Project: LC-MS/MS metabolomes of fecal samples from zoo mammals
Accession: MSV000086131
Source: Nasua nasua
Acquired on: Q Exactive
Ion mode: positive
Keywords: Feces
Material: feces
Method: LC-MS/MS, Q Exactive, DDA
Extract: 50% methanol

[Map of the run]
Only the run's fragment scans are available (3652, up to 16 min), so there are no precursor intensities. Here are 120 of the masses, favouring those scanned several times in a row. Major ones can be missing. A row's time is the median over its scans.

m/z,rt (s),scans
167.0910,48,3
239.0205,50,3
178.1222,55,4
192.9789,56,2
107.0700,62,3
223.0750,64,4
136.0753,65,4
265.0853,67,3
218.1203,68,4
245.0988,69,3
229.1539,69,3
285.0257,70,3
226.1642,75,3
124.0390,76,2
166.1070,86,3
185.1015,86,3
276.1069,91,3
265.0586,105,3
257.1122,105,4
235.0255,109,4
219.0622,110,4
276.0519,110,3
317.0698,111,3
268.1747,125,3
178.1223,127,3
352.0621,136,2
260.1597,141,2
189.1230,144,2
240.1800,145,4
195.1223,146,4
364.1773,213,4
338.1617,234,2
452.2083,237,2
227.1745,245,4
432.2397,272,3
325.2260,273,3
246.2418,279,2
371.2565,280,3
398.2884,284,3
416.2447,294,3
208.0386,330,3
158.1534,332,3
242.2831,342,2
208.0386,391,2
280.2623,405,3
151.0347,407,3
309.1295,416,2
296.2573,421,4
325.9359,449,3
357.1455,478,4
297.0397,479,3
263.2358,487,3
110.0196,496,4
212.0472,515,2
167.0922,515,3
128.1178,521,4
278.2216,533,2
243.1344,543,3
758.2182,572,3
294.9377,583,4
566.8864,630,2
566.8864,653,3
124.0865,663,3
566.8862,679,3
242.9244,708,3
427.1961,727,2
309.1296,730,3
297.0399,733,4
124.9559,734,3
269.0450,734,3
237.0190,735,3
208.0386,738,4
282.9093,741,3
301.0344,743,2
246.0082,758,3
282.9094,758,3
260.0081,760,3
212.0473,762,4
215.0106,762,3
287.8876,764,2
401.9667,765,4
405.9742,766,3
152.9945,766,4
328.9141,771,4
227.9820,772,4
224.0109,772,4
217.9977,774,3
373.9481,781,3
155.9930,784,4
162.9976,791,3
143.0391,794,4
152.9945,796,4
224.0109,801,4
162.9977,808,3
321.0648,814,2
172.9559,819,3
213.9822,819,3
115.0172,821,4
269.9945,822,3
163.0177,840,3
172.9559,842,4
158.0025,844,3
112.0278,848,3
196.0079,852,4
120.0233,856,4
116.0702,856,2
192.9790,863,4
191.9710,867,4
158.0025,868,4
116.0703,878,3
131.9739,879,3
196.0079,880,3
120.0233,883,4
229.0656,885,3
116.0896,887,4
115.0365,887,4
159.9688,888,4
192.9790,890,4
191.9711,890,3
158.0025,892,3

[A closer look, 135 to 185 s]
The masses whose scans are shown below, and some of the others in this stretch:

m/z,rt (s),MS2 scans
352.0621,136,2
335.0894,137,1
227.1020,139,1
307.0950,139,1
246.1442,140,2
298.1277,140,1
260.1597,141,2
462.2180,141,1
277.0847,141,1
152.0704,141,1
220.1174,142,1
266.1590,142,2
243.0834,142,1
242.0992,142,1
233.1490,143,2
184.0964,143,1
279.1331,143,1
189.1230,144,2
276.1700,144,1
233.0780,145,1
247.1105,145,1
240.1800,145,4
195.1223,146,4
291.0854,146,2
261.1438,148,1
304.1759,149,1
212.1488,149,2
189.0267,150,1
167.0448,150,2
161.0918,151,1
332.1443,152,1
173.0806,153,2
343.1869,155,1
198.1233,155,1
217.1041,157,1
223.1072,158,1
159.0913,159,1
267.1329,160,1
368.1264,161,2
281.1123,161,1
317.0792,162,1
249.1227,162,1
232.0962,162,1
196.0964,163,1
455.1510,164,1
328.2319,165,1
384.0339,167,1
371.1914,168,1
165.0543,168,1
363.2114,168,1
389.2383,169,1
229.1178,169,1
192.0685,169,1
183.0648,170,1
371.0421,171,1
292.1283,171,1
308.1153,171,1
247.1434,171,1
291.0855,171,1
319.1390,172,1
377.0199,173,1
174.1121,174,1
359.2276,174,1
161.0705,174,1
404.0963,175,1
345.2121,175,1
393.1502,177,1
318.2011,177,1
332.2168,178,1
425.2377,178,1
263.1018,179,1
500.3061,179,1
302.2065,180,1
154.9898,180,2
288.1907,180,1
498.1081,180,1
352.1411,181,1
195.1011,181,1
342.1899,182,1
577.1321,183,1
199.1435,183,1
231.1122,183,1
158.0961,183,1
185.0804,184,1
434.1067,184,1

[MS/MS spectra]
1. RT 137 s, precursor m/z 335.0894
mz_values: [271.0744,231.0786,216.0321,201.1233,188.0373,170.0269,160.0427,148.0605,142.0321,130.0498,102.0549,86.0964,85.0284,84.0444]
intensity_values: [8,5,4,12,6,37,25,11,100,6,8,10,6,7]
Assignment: C12H19N2O7S+; most likely C12H18N2O7S as [M+H]+. No structure assigned. (p = 0.82).
Peak assignments:
84.0444: C4H6NO+
85.0284: C4H5O2+
86.0964: C5H12N+
102.0549: C4H8NO2+
130.0498: C5H8NO3+
142.0321: C6H8NOS+ (C6H11NO6 lost)
148.0605: C5H10NO4+ (C7H9NO3S lost)
160.0427: C6H10NO2S+ (C6H9NO5 lost)
170.0269: C7H8NO2S+ (C5H11NO5 lost)
188.0373: C7H10NO3S+ (C5H9NO4 lost)
201.1233: C9H17N2O3+ (C3H2O4S lost)
271.0744: C11H15N2O4S+ (CH2O2 + H2O lost)

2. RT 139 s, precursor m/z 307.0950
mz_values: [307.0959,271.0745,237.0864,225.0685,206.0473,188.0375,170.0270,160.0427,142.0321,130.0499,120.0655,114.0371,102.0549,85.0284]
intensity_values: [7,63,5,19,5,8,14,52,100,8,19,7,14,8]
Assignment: C11H19N2O6S+; most likely C11H18N2O6S as [M+H]+. No structure assigned. (p = 0.82). Likely class: Carboxylic acids and derivatives.
Peak assignments:
85.0284: C4H5O2+
102.0549: C4H8NO2+
114.0371: C5H8NS+ (C6H11NO6 lost)
120.0655: C4H10NO3+ (C7H9NO3S lost)
130.0499: C5H8NO3+ (C6H11NO3S lost)
142.0321: C6H8NOS+ (C5H11NO5 lost)
160.0427: C6H10NO2S+ (C5H9NO4 lost)
170.0270: C7H8NO2S+ (C4H11NO4 lost)
188.0375: C7H10NO3S+ (C4H9NO3 lost)
206.0473: C7H12NO4S+ (C4H7NO2 lost)
225.0685: C10H13N2O2S+
237.0864: C11H13N2O4+
271.0745: C11H15N2O4S+ (2 H2O lost)
307.0959: C11H19N2O6S+ precursor

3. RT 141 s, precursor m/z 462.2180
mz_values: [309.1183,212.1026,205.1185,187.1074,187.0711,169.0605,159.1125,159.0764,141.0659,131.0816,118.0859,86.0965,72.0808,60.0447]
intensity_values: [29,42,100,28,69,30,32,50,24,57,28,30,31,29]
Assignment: C18H32N5O9+; most likely C18H31N5O9 as [M+H]+. No structure assigned. A better scan would help confirm this. (p = 0.88).
Candidates for C18H31N5O9 [M+H]+, with the chance of each:
0.07 CCC(C)C(NC(=O)C(CC(=O)O)NC(=O)C(CCC(N)=O)NC(=O)C(N)CO)C(=O)O (in silico)
0.03 CC(C)CC(NC(=O)C(CC(=O)O)NC(=O)C(CCC(N)=O)NC(=O)C(N)CO)C(=O)O (in silico)
0.90 none of these
Peak assignments:
60.0447: C2H6NO+
72.0808: C4H10N+
86.0965: C5H12N+
118.0859: C5H12NO2+
131.0816: C5H11N2O2+
141.0659: C6H9N2O2+
159.0764: C6H11N2O3+
159.1125: C7H15N2O2+
169.0605: C7H9N2O3+
187.0711: C7H11N2O4+
187.1074: C8H15N2O3+
205.1185: C8H17N2O4+
212.1026: C9H14N3O3+
309.1183: C12H21O9+ (C6H11N5 lost)

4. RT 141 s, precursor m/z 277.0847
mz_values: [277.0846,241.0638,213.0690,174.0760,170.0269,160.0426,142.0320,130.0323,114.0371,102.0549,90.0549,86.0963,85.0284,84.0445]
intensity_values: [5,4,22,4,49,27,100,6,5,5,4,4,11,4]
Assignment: Ion formula probably C10H17N2O5S+. (p = 0.54).
Peak assignments:
85.0284: C4H5O2+ (C6H12N2O3S lost)
86.0963: C5H12N+ (C5H5NO5S lost)
102.0549: C4H8NO2+ (C6H9NO3S lost)
114.0371: C5H8NS+ (C5H9NO5 lost)
130.0323: C5H8NOS+ (C5H9NO4 lost)
142.0320: C6H8NOS+ (C4H9NO4 lost)
160.0426: C6H10NO2S+ (C4H7NO3 lost)
170.0269: C7H8NO2S+ (C3H9NO3 lost)
174.0760: C7H12NO4+ (C3H5NOS lost)
213.0690: C9H13N2O2S+ (CH2O2 + H2O lost)
277.0846: C10H17N2O5S+ precursor

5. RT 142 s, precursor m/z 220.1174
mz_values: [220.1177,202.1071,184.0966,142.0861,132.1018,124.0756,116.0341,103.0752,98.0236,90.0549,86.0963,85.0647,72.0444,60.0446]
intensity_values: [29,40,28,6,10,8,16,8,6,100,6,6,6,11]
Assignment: Putatively pantothenic acid (C9H17NO5, [M+H]+): CC(C)(CO)C(O)C(=O)NCCC(=O)O.
Peak assignments:
72.0444: C3H6NO+ (C6H12O4 lost)
85.0647: C5H9O+ (C4H9NO4 lost)
86.0963: C5H12N+ (C4H6O5 lost)
90.0549: C3H8NO2+ (C6H10O3 lost)
98.0236: C4H4NO2+
103.0752: C5H11O2+ (C4H7NO3 lost)
116.0341: C4H6NO3+ (C5H12O2 lost)
124.0756: C7H10NO+
142.0861: C7H12NO2+ (C2H6O3 lost)
184.0966: C9H14NO3+ (2 H2O lost)
202.1071: C9H16NO4+ (H2O lost)
220.1177: C9H18NO5+ precursor

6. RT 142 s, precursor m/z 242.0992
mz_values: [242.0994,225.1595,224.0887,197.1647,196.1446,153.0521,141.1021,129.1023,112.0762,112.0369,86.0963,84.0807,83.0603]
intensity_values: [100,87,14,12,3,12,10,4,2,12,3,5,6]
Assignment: Comes out with scan 5, and the two masses fit one molecule, C9H17NO5, as [M+H]+ there and [M+Na]+ here. That would make the ion C9H17NNaO5+.

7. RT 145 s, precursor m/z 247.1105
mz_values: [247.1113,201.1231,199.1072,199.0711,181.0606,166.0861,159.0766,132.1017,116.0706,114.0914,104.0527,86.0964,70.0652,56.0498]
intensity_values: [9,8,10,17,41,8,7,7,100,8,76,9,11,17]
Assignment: Likely Methionylproline, CSCCC(N)C(=O)N1CCCC1C(=O)O or a close isomer (C10H18N2O3S, [M+H]+). (p = 0.72). Likely class: Carboxylic acids and derivatives.
Peak assignments:
56.0498: C3H6N+ (C7H13NO3S lost)
70.0652: C4H8N+ (C6H11NO3S lost)
86.0964: C5H12N+ (C5H7NO3S lost)
104.0527: C4H10NS+ (C6H9NO3 lost)
114.0914: C6H12NO+ (C4H7NO2S lost)
116.0706: C5H10NO2+ (C5H9NOS lost)
132.1017: C6H14NO2+ (C4H5NOS lost)
159.0766: C6H11N2O3+ (C4H8S lost)
166.0861: C9H12NO2+
199.1072: C9H15N2O3+ (CH4S lost)
201.1231: C9H17N2O3+ (CH2S lost)
247.1113: C10H19N2O3S+ precursor

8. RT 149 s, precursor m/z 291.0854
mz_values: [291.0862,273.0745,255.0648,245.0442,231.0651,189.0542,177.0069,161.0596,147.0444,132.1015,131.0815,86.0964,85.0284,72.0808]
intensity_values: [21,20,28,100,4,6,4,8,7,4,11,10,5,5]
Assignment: C15H15O6+; most likely C15H14O6 as [M+H]+. No structure assigned. (p = 0.80).
Peak assignments:
85.0284: C4H5O2+
147.0444: C9H7O2+ (C6H8O4 lost)
161.0596: C10H9O2+ (C5H6O4 lost)
189.0542: C11H9O3+ (C4H6O3 lost)
231.0651: C13H11O4+ (C2H4O2 lost)
245.0442: C13H9O5+ (C2H6O lost)
255.0648: C15H11O4+ (2 H2O lost)
291.0862: C15H15O6+ precursor

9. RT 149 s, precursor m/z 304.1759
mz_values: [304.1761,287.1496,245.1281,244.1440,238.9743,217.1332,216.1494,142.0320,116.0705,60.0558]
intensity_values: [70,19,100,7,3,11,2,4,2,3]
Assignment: Likely N=C(N)NCCCC1NC(=O)C(Cc2ccccc2)NC1=O or a close isomer (C15H21N5O2, [M+H]+). (p = 0.74). Likely class: Carboxylic acids and derivatives.
Peak assignments:
217.1332: C13H17N2O+ (C2H5N3O lost)
244.1440: C14H18N3O+ (CH4N2O lost)
245.1281: C14H17N2O2+ (CH5N3 lost)
287.1496: C15H19N4O2+ (NH3 lost)
304.1761: C15H22N5O2+ precursor

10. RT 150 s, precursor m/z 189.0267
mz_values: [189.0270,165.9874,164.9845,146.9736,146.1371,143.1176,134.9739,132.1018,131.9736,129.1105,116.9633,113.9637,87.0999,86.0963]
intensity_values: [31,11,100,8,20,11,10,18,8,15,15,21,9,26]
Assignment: Ion formula probably C7H6N2NaO3+. Another ion of the same compound would help confirm this. Some main peaks are unassigned, so the spectrum may be mixed.

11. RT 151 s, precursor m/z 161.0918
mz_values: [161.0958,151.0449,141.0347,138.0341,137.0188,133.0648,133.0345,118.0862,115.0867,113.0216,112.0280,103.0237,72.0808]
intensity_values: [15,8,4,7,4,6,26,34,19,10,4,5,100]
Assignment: Candidate ion formulas, none certain: C6H13N2O3+, score 0.40. Mass differences fit HNCO to 118.0862, CH2O2 to 115.0867. By mass alone: 118.0862 C5H12NO2+, 115.0867 C5H11N2O+, 72.0808 C4H10N+.

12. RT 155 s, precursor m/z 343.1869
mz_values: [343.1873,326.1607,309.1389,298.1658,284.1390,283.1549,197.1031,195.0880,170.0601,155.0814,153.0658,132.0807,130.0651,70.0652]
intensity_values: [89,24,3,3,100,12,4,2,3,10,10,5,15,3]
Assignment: Tentatively NC(N)=NCCCC1NC(=O)C(Cc2c[nH]c3ccccc23)NC1=O or a related isomer (C17H22N6O2, [M+H]+). (p = 0.55). Likely class: Indoles and derivatives.
Peak assignments:
130.0651: C9H8N+
132.0807: C9H10N+
153.0658: C7H9N2O2+ (C10H14N4 lost)
155.0814: C7H11N2O2+ (C10H12N4 lost)
197.1031: C8H13N4O2+ (C9H10N2 lost)
283.1549: C16H19N4O+ (CH4N2O lost)
284.1390: C16H18N3O2+ (CH5N3 lost)
326.1607: C17H20N5O2+ (NH3 lost)
343.1873: C17H23N6O2+ precursor

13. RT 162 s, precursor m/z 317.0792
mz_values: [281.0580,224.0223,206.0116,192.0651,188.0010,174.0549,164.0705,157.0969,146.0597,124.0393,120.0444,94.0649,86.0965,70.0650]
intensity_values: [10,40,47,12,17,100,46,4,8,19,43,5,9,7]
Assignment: C12H17N2O6S+; most likely C12H16N2O6S as [M+H]+. No structure assigned. (p = 0.78).
Peak assignments:
70.0650: C4H8N+
86.0965: C5H12N+
94.0649: C6H8N+
120.0444: C7H6NO+ (C5H11NO5S lost)
124.0393: C6H6NO2+ (C6H11NO4S lost)
146.0597: C9H8NO+ (C3H9NO5S lost)
164.0705: C9H10NO2+ (C3H7NO4S lost)
174.0549: C10H8NO2+
188.0010: C6H6NO4S+ (C6H11NO2 lost)
192.0651: C10H10NO3+ (C2H7NO3S lost)
206.0116: C6H8NO5S+ (C6H9NO lost)
224.0223: C6H10NO6S+ (C6H7N lost)
281.0580: C12H13N2O4S+ (2 H2O lost)

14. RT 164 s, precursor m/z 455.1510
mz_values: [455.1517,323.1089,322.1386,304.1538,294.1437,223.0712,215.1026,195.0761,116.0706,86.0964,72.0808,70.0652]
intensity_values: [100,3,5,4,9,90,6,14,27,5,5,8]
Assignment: By mass alone: 116.0706 C5H10NO2+, 86.0964 C5H12N+, 72.0808 C4H10N+, 70.0652 C4H8N+.

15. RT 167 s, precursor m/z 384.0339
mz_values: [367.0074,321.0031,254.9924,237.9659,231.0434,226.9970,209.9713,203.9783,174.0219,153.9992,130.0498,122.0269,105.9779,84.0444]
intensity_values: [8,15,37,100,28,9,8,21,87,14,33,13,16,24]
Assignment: Ion formula probably C11H18N3O6S3+. (p = 0.69).
Candidates for C11H19N3O7S3 [M+H-H2O]+, with the chance of each:
0.09 NC(CCC(=O)NC(CSSSCC(N)C(=O)O)C(=O)O)C(=O)O (in silico)
0.08 NC(CSSSCC(N)C(=O)NC(CCC(=O)O)C(=O)O)C(=O)O (in silico)
0.83 none of these
Peak assignments:
84.0444: C4H6NO+
122.0269: C3H8NO2S+
130.0498: C5H8NO3+
153.9992: C3H8NO2S2+
174.0219: C6H8NO3S+
203.9783: C6H6NO3S2+ (C5H12N2O3S lost)
226.9970: C5H11N2O2S3+ (C6H7NO4 lost)
231.0434: C8H11N2O4S+ (C3H7NO2S2 lost)
237.9659: C6H8NO3S3+ (C5H10N2O3 lost)
254.9924: C6H11N2O3S3+ (C5H7NO3 lost)
321.0031: C10H13N2O4S3+ (CH5NO2 lost)
367.0074: C11H15N2O6S3+ (NH3 lost)

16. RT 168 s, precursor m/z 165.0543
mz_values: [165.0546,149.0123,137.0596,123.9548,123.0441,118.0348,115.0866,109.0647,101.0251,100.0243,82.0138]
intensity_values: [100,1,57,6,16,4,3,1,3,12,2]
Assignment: The ion is C9H9O3+. A better scan would help confirm this. (p = 0.96).
Peak assignments:
123.0441: C7H7O2+ (C2H2O lost)
137.0596: C8H9O2+ (CO lost)
165.0546: C9H9O3+ precursor

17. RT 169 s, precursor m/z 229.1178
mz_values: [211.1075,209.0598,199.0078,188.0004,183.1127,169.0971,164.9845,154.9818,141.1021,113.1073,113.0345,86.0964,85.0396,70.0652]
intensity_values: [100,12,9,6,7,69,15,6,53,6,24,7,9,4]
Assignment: C10H17N2O4+; most likely C10H16N2O4 as [M+H]+. No structure assigned. (p = 0.95). Likely class: Carboxylic acids and derivatives.
Candidates for C10H16N2O4 [M+H]+, with the chance of each:
0.17 CC(C)CC1NC(=O)C(CC(=O)O)NC1=O
0.04 2-(5-butan-2-yl-3,6-dioxopiperazin-2-yl)acetic acid, CCC(C)C1NC(=O)C(CC(=O)O)NC1=O (in silico)
0.79 none of these
Peak assignments:
70.0652: C4H8N+ (C6H9NO4 lost)
85.0396: C3H5N2O+ (C7H12O3 lost)
86.0964: C5H12N+ (C5H5NO4 lost)
113.0345: C4H5N2O2+ (C6H12O2 lost)
113.1073: C6H13N2+ (C4H4O4 lost)
141.1021: C7H13N2O+ (C3H4O3 lost)
169.0971: C8H13N2O2+ (C2H4O2 lost)
183.1127: C9H15N2O2+ (CH2O2 lost)
211.1075: C10H15N2O3+ (H2O lost)

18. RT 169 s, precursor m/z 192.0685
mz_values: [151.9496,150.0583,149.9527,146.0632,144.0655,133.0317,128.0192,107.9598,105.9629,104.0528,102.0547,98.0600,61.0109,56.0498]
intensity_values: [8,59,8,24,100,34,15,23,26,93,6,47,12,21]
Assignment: [M+H]+, C7H13NO3S, CSCCC(NC(C)=O)C(=O)O, N-acetyl-dl-methionine [level 2] Ambiguous: CCCC(=O)NC(CS)C(=O)O fits too.
Peak assignments:
56.0498: C3H6N+ (C4H8O3S lost)
61.0109: C2H5S+ (C5H9NO3 lost)
98.0600: C5H8NO+ (C2H6O2S lost)
102.0547: C4H8NO2+ (C3H6OS lost)
104.0528: C4H10NS+ (C3H4O3 lost)
133.0317: C5H9O2S+ (C2H5NO lost)
144.0655: C6H10NO3+ (CH4S lost)
146.0632: C6H12NOS+ (CH2O2 lost)
150.0583: C5H12NO2S+ (C2H2O lost)

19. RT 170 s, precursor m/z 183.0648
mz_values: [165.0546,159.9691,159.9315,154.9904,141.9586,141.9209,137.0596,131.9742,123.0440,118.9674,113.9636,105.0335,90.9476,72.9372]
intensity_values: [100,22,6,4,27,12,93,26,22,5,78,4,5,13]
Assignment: C9H11O4+; most likely C9H10O4 as [M+H]+. No structure assigned. A better scan would help confirm this. (p = 0.90).
Candidates for C9H10O4 [M+H]+, with the chance of each:
0.26 3,5-Dihydroxyphenylpropionoic acid, O=C(O)CCc1cc(O)cc(O)c1
0.04 Dictyofuran A, Cc1cc2c(o1)CC(O)C(O)C2=O
0.70 none of these
Peak assignments:
123.0440: C7H7O2+ (C2H4O2 lost)
137.0596: C8H9O2+ (CH2O2 lost)
165.0546: C9H9O3+ (H2O lost)

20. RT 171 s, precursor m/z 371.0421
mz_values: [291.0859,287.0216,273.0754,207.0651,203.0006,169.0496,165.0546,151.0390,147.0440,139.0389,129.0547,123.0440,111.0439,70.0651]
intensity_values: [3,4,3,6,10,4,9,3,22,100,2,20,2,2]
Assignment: C15H15O9S+; most likely C15H14O9S as [M+H]+. No structure assigned. (p = 0.99). Likely class: Flavonoids.
Candidates for C15H14O9S [M+H]+, with the chance of each:
0.06 Catechin 3'-sulfate, O=S(=O)(O)Oc1cc(C2Oc3cc(O)cc(O)c3CC2O)ccc1O
0.04 Catechin 4'-sulfate, O=S(=O)(O)Oc1ccc(C2Oc3cc(O)cc(O)c3CC2O)cc1O
0.90 none of these
Peak assignments:
123.0440: C7H7O2+
139.0389: C7H7O3+
147.0440: C9H7O2+
165.0546: C9H9O3+
203.0006: C7H7O5S+ (C8H8O4 lost)
207.0651: C11H11O4+ (C4H4O5S lost)
287.0216: C11H11O7S+ (C4H4O2 lost)

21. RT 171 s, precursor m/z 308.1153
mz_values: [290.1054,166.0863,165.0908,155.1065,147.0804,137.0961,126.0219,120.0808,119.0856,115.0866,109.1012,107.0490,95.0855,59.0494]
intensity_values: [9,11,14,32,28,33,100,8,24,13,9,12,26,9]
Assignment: C12H22NO6S+; most likely C12H21NO6S as [M+H]+. No structure assigned. (p = 0.85).
Peak assignments:
59.0494: C3H7O+
95.0855: C7H11+
107.0490: C7H7O+
109.1012: C8H13+ (C4H9NO6S lost)
119.0856: C9H11+
120.0808: C8H10N+
126.0219: C2H8NO3S+ (C10H14O3 lost)
137.0961: C9H13O+ (C3H9NO5S lost)
147.0804: C10H11O+
155.1065: C9H15O2+ (C3H7NO4S lost)
165.0908: C10H13O2+
166.0863: C9H12NO2+
290.1054: C12H20NO5S+ (H2O lost)

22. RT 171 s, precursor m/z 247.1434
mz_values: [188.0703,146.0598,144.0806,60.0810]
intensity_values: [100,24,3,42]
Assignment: The ion is C14H19N2O2+. (p = 1.00). Likely class: Carboxylic acids and derivatives.
Peak assignments:
60.0810: C3H10N+ (C11H9NO2 lost)
146.0598: C9H8NO+ (C5H11NO lost)
188.0703: C11H10NO2+ (C3H9N lost)

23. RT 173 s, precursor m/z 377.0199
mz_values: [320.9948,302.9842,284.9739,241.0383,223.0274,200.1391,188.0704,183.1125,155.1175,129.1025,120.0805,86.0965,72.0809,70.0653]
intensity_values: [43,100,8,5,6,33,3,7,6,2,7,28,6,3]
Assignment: By mass alone: 155.1175 C8H15N2O+, 120.0805 C8H10N+, 86.0965 C5H12N+, 72.0809 C4H10N+. Often a marker: 86.0965 (leucine or isoleucine immonium); isomers are possible.

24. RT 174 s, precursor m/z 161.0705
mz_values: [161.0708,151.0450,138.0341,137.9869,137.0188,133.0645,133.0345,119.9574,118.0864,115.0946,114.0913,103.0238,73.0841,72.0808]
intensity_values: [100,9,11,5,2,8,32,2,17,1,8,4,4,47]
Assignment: Not annotated.

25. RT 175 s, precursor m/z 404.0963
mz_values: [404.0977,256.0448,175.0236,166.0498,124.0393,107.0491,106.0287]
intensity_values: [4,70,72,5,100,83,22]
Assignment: The ion is best explained as C19H18NO9+.
Peak assignments:
107.0491: C7H7O+
166.0498: C8H8NO3+
175.0236: C6H7O6+
256.0448: C10H10NO7+ (C9H8O2 lost)
404.0977: C19H18NO9+ precursor

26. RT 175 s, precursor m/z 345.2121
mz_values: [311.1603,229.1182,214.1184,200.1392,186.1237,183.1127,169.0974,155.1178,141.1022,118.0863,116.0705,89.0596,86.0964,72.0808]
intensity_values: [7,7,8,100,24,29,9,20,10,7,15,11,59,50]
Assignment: C15H29N4O5+; most likely C15H28N4O5 as [M+H]+. No structure assigned. (p = 0.97).
Peak assignments:
72.0808: C4H10N+
86.0964: C5H12N+
89.0596: C4H9O2+
116.0705: C5H10NO2+
118.0863: C5H12NO2+
141.1022: C7H13N2O+
155.1178: C8H15N2O+ (C7H14N2O4 lost)
169.0974: C8H13N2O2+ (C7H16N2O3 lost)
183.1127: C9H15N2O2+ (C6H14N2O3 lost)
186.1237: C8H16N3O2+ (C7H13NO3 lost)
200.1392: C9H18N3O2+ (C6H11NO3 lost)
214.1184: C9H16N3O3+ (C6H13NO2 lost)
229.1182: C10H17N2O4+ (C5H12N2O lost)

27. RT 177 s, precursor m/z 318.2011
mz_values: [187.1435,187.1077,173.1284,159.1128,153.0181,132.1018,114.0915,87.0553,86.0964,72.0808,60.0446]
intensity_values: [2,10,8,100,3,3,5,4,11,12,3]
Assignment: C14H28N3O5+; most likely C14H27N3O5 as [M+H]+. No structure assigned. (p = 0.99). Likely class: Carboxylic acids and derivatives.
Candidates for C14H27N3O5 [M+H]+, with the chance of each:
0.15 Ser-Val-Leu, CC(C)CC(NC(=O)C(NC(=O)C(N)CO)C(C)C)C(=O)O
0.12 Ser-Val-Ile, CCC(C)C(NC(=O)C(NC(=O)C(N)CO)C(C)C)C(=O)O
0.73 none of these
Peak assignments:
72.0808: C4H10N+
86.0964: C5H12N+
87.0553: C3H7N2O+
114.0915: C6H12NO+
159.1128: C7H15N2O2+ (C7H13NO3 lost)
173.1284: C8H17N2O2+ (C6H11NO3 lost)
187.1077: C8H15N2O3+ (C6H13NO2 lost)

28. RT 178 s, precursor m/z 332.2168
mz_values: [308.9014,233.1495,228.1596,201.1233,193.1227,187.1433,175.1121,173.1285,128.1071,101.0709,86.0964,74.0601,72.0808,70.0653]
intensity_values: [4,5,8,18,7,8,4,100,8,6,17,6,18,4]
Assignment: C15H30N3O5+; most likely C15H29N3O5 as [M+H]+. No structure assigned. (p = 0.96).
Candidates for C15H29N3O5 [M+H]+, with the chance of each:
0.20 Thr-Val-Leu, CC(C)CC(NC(=O)C(NC(=O)C(N)C(C)O)C(C)C)C(=O)O
0.14 Thr-Val-Ile, CCC(C)C(NC(=O)C(NC(=O)C(N)C(C)O)C(C)C)C(=O)O
0.66 none of these
Peak assignments:
72.0808: C4H10N+
74.0601: C3H8NO+
86.0964: C5H12N+
101.0709: C4H9N2O+
128.1071: C7H14NO+
173.1285: C8H17N2O2+ (C7H13NO3 lost)
175.1121: C12H15O+
187.1433: C9H19N2O2+ (C6H11NO3 lost)
193.1227: C12H17O2+
201.1233: C9H17N2O3+ (C6H13NO2 lost)
228.1596: C12H22NO3+ (C3H8N2O2 lost)
233.1495: C10H21N2O4+ (C5H9NO lost)

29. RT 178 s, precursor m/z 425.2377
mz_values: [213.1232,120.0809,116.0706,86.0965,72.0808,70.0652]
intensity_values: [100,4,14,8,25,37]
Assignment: The ion is C20H33N4O6+. (p = 0.99). Likely class: Polypeptides.
Peak assignments:
70.0652: C4H8N+
72.0808: C4H10N+
86.0965: C5H12N+
116.0706: C5H10NO2+
120.0809: C8H10N+
213.1232: C10H17N2O3+

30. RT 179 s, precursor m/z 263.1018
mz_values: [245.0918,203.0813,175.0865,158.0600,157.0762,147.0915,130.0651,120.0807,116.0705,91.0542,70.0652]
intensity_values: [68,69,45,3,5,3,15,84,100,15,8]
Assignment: Tentatively O=C(O)CC1NC(=O)C(Cc2ccccc2)NC1=O or a related isomer (C13H14N2O4, [M+H]+). (p = 0.67). Likely class: Carboxylic acids and derivatives.
Peak assignments:
70.0652: C4H8N+ (C9H7NO4 lost)
91.0542: C7H7+ (C6H8N2O4 lost)
116.0705: C5H10NO2+ (C8H5NO2 lost)
120.0807: C8H10N+ (C5H5NO4 lost)
130.0651: C9H8N+ (C4H7NO4 lost)
157.0762: C10H9N2+ (C3H6O4 lost)
175.0865: C10H11N2O+ (C3H4O3 lost)
203.0813: C11H11N2O2+ (C2H4O2 lost)
245.0918: C13H13N2O3+ (H2O lost)

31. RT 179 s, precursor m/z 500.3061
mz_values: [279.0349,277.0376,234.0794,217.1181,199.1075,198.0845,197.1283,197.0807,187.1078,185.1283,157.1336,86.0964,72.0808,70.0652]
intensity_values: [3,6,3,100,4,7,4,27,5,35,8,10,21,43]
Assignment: C23H42N5O7+; most likely C23H41N5O7 as [M+H]+. No structure assigned. (p = 0.95). Likely class: Polypeptides.
Candidates for C23H41N5O7 [M+H]+, with the chance of each:
0.14 CCC(C)C(N)C(=O)NC(C)C(=O)NC(C(=O)N1CCCC1C(=O)NC(C(=O)O)C(C)O)C(C)C (in silico)
0.86 none of these
Peak assignments:
70.0652: C4H8N+
72.0808: C4H10N+
86.0964: C5H12N+
157.1336: C8H17N2O+
185.1283: C9H17N2O2+
187.1078: C8H15N2O3+
197.0807: C10H13O4+
199.1075: C9H15N2O3+
217.1181: C9H17N2O4+

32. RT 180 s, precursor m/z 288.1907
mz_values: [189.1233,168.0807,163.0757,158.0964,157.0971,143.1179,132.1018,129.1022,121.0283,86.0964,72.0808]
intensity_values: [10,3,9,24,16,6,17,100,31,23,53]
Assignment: C13H26N3O4+; most likely C13H25N3O4 as [M+H]+. No structure assigned. (p = 0.96). Likely class: Carboxylic acids and derivatives.
Candidates for C13H25N3O4 [M+H]+, with the chance of each:
0.32 Gly-Val-Leu, CC(C)CC(NC(=O)C(NC(=O)CN)C(C)C)C(=O)O
0.07 Gly-Val-Ile, CCC(C)C(NC(=O)C(NC(=O)CN)C(C)C)C(=O)O
0.61 none of these
Peak assignments:
72.0808: C4H10N+
86.0964: C5H12N+
121.0283: C7H5O2+
129.1022: C6H13N2O+ (C7H13NO3 lost)
132.1018: C6H14NO2+ (C7H12N2O2 lost)
143.1179: C7H15N2O+ (C6H11NO3 lost)
157.0971: C7H13N2O2+ (C6H13NO2 lost)
158.0964: C11H12N+
163.0757: C10H11O2+
189.1233: C8H17N2O3+ (C5H9NO lost)

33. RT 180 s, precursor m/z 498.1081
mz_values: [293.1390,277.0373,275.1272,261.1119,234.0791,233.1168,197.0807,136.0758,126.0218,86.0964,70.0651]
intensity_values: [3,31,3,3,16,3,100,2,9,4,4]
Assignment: Candidate ion formulas, none certain: C18H28NO11S2+, score 0.26.

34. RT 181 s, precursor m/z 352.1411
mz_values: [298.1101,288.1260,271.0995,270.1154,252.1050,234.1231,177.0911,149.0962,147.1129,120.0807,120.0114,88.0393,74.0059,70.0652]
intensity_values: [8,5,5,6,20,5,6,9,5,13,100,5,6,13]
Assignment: C14H26NO7S+; most likely C14H25NO7S as [M+H]+. No structure assigned. (p = 0.83).
Peak assignments:
70.0652: C4H8N+
74.0059: C2H4NS+
88.0393: C3H6NO2+
120.0114: C3H6NO2S+
120.0807: C8H10N+
149.0962: C10H13O+
177.0911: C11H13O2+
252.1050: C13H18NO2S+
270.1154: C13H20NO3S+
271.0995: C13H19O4S+
288.1260: C13H22NO4S+ (CH2O2 + H2O lost)
298.1101: C14H20NO4S+ (3 H2O lost)

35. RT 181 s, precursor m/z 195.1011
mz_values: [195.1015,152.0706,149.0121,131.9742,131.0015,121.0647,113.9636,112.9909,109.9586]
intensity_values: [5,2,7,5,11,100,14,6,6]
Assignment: Ion formula probably C11H15O3+. Another ion of the same compound would help confirm this. (p = 0.52).
Peak assignments:
121.0647: C8H9O+ (C3H6O2 lost)
195.1015: C11H15O3+ precursor

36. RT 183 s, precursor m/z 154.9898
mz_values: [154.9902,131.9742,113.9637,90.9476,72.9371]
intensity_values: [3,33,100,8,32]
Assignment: Reads as inorganic or metal-containing ion. (p = 0.80)

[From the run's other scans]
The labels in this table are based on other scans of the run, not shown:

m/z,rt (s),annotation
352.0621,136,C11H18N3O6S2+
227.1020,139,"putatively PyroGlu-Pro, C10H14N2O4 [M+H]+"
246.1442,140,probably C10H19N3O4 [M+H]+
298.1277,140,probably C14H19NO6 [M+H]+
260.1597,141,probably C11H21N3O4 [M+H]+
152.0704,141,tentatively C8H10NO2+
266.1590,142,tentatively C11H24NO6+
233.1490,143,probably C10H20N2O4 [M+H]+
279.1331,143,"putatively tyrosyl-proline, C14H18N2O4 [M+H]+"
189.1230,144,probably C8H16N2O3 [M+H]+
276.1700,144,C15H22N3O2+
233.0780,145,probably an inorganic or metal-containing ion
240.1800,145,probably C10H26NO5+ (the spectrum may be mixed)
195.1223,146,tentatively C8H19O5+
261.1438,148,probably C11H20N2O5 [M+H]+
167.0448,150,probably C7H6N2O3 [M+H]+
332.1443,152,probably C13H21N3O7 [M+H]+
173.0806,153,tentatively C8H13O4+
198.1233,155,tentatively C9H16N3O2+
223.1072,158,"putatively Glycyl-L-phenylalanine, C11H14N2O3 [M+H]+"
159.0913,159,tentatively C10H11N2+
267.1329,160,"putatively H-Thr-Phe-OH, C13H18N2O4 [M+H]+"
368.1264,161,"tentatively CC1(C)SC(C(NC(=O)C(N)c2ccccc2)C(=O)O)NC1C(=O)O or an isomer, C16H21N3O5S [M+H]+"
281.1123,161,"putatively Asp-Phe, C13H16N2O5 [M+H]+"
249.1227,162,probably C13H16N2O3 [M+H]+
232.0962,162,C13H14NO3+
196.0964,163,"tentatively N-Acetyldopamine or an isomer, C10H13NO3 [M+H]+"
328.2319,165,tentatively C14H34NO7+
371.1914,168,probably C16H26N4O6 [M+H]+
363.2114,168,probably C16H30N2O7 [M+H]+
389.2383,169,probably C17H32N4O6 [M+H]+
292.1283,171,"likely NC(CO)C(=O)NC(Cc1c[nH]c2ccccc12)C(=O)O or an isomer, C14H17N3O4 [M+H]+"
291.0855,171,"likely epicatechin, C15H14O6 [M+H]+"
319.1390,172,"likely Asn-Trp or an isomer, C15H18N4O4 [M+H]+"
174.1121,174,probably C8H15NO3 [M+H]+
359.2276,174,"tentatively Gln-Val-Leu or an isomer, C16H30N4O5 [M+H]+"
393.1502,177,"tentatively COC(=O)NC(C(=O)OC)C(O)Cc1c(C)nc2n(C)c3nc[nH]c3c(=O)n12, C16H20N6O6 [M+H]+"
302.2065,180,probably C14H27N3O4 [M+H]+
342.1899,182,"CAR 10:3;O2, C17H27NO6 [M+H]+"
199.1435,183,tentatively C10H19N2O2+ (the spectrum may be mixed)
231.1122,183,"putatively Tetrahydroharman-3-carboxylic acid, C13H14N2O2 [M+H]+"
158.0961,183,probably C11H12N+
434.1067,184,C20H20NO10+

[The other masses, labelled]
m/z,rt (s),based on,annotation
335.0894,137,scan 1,probably C12H18N2O7S [M+H]+
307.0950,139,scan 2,probably C11H18N2O6S [M+H]+
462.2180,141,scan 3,probably C18H31N5O9 [M+H]+
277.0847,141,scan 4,tentatively C10H17N2O5S+
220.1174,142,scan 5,"putatively pantothenic acid, C9H17NO5 [M+H]+"
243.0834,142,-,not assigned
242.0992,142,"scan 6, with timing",probably [M+Na]+ of the molecule that gives 220.1174 (putatively pantothenic acid)
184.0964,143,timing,probably [M+H-2H2O]+ of the molecule that gives 220.1174 (putatively pantothenic acid)
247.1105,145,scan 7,"likely Methionylproline or an isomer, C10H18N2O3S [M+H]+"
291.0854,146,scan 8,probably C15H14O6 [M+H]+
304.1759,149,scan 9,"likely N=C(N)NCCCC1NC(=O)C(Cc2ccccc2)NC1=O or an isomer, C15H21N5O2 [M+H]+"
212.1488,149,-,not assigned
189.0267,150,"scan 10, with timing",probably [M+Na]+ of the molecule that gives 167.0448 (C7H6N2O3)
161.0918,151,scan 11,not assigned
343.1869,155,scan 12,"tentatively NC(N)=NCCCC1NC(=O)C(Cc2c[nH]c3ccccc23)NC1=O or an isomer, C17H22N6O2 [M+H]+"
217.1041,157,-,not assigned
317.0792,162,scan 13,probably C12H16N2O6S [M+H]+
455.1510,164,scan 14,not assigned
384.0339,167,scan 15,tentatively C11H18N3O6S3+
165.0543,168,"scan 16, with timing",probably [M+H-H2O]+ of the molecule that gives 183.0648 (C9H10O4)
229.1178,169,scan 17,probably C10H16N2O4 [M+H]+
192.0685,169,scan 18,"putatively N-acetyl-dl-methionine or an isomer, C7H13NO3S [M+H]+"
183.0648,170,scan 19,probably C9H10O4 [M+H]+
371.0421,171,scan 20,probably C15H14O9S [M+H]+
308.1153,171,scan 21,probably C12H21NO6S [M+H]+
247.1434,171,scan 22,C14H19N2O2+
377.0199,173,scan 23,not assigned
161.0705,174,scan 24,not assigned
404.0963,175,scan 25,C19H18NO9+
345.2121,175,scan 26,probably C15H28N4O5 [M+H]+
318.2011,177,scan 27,probably C14H27N3O5 [M+H]+
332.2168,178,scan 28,probably C15H29N3O5 [M+H]+
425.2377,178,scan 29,C20H33N4O6+
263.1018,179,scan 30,"tentatively O=C(O)CC1NC(=O)C(Cc2ccccc2)NC1=O or an isomer, C13H14N2O4 [M+H]+"
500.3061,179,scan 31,probably C23H41N5O7 [M+H]+
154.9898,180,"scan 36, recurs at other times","probably an inorganic or metal-containing ion (perhaps background, or a peak's tail)"
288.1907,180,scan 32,probably C13H25N3O4 [M+H]+
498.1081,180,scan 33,not assigned
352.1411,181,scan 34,probably C14H25NO7S [M+H]+
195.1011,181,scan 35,tentatively C11H15O3+
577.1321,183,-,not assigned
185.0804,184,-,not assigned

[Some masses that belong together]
- At 142 s, 3 masses probably come from one molecule, putatively pantothenic acid (C9H17NO5): 220.1174 [M+H]+, 242.0992 [M+Na]+ and 184.0964 [M+H-2H2O]+.
- At 150 s, 2 masses probably come from one molecule, C7H6N2O3: 167.0448 [M+H]+ and 189.0267 [M+Na]+.
- At 170 s, 2 masses probably come from one molecule, C9H10O4: 183.0648 [M+H]+ and 165.0543 [M+H-H2O]+.